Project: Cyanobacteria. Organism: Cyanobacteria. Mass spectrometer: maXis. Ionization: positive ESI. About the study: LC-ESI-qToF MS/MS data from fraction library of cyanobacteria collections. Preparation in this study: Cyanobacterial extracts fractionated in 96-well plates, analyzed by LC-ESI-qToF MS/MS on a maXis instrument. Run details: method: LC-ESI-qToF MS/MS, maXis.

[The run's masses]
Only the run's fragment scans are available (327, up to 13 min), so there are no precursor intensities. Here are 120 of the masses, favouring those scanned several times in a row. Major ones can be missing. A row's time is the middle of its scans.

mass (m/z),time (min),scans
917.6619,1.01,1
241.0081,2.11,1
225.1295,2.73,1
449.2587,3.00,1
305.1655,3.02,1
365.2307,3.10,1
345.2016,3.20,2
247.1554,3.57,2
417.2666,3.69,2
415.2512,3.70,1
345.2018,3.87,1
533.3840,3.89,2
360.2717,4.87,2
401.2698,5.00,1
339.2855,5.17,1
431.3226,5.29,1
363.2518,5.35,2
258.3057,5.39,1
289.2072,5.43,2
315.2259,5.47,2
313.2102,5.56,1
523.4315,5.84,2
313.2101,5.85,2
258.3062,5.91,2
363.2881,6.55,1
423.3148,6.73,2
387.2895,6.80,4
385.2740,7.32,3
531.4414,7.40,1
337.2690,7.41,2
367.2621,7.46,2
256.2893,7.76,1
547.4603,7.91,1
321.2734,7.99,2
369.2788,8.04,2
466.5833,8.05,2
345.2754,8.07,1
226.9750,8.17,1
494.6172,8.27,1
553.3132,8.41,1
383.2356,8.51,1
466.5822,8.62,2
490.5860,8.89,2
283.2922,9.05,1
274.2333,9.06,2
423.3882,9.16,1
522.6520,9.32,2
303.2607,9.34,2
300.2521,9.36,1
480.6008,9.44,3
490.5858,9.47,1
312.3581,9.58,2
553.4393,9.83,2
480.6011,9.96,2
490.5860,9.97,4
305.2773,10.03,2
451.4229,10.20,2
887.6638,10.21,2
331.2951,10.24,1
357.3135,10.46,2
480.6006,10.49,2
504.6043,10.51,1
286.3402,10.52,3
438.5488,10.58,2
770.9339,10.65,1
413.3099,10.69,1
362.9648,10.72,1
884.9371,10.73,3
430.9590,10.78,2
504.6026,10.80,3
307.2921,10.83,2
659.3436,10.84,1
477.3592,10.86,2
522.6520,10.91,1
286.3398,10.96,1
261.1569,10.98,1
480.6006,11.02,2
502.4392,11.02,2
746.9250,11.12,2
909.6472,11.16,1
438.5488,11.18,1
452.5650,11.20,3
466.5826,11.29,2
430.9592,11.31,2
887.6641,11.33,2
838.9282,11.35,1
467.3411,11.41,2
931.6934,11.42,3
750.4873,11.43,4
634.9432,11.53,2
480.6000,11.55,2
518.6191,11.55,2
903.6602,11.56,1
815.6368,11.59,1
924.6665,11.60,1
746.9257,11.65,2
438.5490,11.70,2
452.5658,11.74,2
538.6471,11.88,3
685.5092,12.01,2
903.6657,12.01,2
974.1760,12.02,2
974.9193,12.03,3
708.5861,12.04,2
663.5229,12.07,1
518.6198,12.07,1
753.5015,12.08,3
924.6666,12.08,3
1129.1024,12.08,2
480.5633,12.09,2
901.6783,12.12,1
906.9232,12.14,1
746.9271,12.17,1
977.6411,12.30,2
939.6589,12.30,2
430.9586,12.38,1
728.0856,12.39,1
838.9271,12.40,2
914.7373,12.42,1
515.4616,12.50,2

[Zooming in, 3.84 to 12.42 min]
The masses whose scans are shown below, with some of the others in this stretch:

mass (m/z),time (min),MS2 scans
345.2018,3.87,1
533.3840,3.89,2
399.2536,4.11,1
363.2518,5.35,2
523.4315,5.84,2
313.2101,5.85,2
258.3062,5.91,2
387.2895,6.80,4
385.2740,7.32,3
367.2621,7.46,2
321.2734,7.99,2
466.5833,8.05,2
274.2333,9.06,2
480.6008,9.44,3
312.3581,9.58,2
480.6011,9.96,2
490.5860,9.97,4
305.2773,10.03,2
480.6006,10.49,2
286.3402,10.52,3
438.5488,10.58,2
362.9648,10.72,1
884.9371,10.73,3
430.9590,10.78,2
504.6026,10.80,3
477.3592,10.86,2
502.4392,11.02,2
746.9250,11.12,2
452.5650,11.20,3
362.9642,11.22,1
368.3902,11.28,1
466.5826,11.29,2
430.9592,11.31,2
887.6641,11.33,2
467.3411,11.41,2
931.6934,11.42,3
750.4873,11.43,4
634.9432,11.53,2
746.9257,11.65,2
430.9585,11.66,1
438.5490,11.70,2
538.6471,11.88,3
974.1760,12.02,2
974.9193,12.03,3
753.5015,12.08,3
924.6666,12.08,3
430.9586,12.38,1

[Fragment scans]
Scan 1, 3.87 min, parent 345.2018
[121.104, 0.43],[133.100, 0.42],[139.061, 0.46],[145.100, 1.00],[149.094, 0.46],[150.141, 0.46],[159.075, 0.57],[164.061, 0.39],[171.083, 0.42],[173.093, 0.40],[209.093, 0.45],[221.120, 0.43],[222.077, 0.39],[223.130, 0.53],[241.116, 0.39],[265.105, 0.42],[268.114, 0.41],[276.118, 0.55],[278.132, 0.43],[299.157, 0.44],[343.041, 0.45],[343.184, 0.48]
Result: Ion formula probably C19H30NaO4+. This ion alone may not settle the call.

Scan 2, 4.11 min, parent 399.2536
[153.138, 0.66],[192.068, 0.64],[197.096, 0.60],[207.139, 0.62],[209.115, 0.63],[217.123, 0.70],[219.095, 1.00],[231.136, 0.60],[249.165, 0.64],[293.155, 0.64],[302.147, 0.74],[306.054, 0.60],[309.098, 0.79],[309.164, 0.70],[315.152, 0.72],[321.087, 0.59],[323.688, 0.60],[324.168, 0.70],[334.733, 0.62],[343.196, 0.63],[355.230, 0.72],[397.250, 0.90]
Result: Ion formula probably C25H35O4+. This scan alone may not settle the call.

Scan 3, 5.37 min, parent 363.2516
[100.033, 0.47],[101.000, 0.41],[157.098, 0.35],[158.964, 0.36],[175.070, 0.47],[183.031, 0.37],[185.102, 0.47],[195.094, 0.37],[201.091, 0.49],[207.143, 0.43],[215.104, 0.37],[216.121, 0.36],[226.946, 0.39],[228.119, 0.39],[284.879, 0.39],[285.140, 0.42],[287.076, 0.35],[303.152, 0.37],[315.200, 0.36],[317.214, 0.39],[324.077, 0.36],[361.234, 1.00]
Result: Ion formula probably C22H35O4+.

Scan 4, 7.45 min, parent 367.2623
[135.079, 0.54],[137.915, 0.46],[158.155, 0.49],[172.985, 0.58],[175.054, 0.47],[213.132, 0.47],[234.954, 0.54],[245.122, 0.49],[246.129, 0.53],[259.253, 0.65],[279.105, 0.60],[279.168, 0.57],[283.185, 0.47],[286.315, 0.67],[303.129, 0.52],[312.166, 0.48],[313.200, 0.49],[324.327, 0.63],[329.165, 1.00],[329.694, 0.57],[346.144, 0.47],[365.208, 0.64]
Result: Ion formula probably C23H36NaO2+. This ion alone may not settle the call.

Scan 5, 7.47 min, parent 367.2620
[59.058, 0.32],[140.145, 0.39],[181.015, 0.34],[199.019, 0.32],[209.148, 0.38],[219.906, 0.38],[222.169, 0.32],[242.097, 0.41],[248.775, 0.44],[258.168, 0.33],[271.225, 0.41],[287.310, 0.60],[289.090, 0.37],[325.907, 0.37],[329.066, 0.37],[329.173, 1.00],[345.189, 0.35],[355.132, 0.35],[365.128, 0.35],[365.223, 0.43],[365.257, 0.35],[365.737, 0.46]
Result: Ion formula probably C23H36NaO2+. This ion alone may not settle the call.

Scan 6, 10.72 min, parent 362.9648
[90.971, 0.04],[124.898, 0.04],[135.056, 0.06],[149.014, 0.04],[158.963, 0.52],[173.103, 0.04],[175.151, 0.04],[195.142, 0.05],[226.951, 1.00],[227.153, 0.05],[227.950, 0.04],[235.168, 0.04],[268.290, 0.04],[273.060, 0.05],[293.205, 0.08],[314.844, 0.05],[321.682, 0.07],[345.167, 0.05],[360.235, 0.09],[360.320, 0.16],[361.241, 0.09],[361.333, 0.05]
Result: Likely inorganic or metal-containing ion.

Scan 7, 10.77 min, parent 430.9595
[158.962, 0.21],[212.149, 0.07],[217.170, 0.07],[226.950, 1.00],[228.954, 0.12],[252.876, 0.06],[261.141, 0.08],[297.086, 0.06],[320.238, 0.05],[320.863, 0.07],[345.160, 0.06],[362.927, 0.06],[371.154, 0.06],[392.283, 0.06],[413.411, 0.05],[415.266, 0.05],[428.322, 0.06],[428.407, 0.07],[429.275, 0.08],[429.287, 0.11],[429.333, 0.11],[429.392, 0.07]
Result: Likely inorganic or metal-containing ion. This scan alone may not settle the call.

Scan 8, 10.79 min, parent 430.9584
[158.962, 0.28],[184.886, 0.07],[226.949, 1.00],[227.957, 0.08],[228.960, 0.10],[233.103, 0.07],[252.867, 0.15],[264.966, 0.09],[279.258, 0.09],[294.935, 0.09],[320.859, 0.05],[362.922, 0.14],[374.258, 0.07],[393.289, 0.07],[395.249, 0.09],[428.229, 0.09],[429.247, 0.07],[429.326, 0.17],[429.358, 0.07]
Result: Likely inorganic or metal-containing ion.

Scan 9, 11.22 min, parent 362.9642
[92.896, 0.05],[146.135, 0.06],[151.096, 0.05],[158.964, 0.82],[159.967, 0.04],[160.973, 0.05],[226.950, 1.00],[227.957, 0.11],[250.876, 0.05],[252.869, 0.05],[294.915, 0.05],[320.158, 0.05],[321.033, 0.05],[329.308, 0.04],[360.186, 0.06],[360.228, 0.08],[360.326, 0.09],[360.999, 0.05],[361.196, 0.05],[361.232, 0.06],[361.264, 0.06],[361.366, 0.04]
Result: Likely inorganic or metal-containing ion.

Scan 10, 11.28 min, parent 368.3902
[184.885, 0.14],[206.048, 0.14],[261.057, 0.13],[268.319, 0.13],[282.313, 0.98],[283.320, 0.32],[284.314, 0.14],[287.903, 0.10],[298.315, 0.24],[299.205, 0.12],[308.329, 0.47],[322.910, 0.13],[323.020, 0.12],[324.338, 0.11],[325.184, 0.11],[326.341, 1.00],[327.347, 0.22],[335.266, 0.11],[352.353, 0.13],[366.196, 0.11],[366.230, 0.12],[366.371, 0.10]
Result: Ion formula probably C24H50NO+. This scan alone may not settle the call.
Peak formulas, by exact mass:
282.313 C19H40N+
308.329 C21H42N+
326.341 C21H44NO+
352.353 C23H46NO+

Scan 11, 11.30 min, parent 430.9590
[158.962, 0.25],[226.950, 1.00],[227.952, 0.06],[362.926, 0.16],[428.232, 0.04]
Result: Likely inorganic or metal-containing ion.

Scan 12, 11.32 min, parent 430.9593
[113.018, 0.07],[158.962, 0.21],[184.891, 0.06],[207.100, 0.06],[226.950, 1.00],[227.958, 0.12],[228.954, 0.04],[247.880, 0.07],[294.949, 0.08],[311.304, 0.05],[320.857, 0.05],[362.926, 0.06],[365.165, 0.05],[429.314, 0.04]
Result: Likely inorganic or metal-containing ion.

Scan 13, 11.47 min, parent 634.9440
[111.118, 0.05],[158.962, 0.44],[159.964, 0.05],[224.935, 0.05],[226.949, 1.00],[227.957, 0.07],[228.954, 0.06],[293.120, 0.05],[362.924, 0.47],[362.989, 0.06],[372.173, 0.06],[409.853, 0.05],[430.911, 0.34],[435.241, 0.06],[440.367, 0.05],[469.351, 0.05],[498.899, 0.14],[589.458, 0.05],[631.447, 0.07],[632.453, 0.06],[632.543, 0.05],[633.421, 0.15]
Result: Likely inorganic or metal-containing ion. This scan alone may not settle the call.

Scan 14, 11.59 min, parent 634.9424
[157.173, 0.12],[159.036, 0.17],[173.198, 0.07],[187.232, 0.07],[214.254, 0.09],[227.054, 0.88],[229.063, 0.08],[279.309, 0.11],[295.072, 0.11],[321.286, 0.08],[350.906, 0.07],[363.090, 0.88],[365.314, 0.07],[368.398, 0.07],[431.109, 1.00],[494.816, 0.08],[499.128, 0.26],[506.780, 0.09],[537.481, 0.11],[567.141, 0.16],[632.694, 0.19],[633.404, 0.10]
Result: Likely inorganic or metal-containing ion. This scan alone may not settle the call.

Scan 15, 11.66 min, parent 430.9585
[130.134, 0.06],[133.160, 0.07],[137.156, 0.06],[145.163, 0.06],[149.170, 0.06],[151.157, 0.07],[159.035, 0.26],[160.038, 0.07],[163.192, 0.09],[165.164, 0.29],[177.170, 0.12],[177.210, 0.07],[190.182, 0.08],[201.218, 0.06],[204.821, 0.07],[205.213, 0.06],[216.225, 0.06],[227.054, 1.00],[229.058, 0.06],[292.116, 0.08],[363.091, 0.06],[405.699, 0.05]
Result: Likely inorganic or metal-containing ion. This scan alone may not settle the call.

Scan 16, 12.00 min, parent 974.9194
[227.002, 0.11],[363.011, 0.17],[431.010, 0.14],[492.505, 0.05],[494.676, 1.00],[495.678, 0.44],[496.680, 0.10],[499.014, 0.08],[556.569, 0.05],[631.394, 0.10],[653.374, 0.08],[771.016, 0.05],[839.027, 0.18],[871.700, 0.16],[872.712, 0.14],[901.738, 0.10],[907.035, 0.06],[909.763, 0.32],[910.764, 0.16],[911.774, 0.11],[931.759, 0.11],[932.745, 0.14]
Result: Ion formula probably C62H120NO6+. This scan alone may not settle the call. Some main peaks are unassigned, so the spectrum may be mixed.

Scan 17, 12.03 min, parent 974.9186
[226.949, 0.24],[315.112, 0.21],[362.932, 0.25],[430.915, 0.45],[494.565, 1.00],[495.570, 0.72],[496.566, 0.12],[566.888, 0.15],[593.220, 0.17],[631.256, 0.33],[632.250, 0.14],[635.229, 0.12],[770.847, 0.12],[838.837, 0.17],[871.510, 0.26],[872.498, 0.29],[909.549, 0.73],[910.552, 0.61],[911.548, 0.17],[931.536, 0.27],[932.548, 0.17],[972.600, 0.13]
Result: Ion formula probably C62H120NO6+. This scan alone may not settle the call. Some main peaks are unassigned, so the spectrum may be mixed.

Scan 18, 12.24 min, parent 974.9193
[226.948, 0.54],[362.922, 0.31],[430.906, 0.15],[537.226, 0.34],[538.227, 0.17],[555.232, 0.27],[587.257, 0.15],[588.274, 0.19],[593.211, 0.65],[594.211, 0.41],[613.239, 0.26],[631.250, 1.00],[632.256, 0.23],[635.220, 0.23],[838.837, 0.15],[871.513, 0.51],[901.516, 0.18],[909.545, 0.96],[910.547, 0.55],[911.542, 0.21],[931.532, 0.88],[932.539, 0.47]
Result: Ion formula probably C62H120NO6+. This scan alone may not settle the call. Some main peaks are unassigned, so the spectrum may be mixed.

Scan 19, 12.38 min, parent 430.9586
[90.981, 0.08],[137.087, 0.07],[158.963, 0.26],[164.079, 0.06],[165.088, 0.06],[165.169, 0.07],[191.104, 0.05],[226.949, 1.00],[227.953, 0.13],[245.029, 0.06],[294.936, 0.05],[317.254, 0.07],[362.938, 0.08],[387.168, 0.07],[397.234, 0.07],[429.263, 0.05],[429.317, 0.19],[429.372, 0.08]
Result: Likely inorganic or metal-containing ion.

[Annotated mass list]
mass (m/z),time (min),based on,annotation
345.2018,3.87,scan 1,tentatively C19H30NaO4+
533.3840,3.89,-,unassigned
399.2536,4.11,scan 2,tentatively C25H35O4+
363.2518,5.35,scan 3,tentatively C22H35O4+
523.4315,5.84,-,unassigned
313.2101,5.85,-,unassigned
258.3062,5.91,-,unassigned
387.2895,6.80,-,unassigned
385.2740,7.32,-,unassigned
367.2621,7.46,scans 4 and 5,tentatively C23H36NaO2+
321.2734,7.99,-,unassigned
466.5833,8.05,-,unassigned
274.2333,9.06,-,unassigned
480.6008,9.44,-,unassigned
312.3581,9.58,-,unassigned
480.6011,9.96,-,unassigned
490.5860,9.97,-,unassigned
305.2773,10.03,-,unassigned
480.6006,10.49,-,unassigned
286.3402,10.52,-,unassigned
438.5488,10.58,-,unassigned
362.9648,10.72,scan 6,probably an inorganic or metal-containing ion
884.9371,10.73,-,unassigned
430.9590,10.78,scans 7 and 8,probably an inorganic or metal-containing ion
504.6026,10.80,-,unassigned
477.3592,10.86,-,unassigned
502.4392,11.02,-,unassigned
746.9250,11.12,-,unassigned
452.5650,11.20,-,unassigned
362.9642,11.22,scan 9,probably an inorganic or metal-containing ion
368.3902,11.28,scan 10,tentatively C24H50NO+
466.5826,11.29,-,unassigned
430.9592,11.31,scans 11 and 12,probably an inorganic or metal-containing ion
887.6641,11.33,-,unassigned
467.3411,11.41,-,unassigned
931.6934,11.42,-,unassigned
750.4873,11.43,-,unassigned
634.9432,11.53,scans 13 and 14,probably an inorganic or metal-containing ion
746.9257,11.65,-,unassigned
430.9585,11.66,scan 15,probably an inorganic or metal-containing ion
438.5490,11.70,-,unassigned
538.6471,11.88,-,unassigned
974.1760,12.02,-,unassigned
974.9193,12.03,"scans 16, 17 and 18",tentatively C62H120NO6+ (the spectrum may be mixed)
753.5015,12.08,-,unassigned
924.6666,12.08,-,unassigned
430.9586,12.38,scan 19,probably an inorganic or metal-containing ion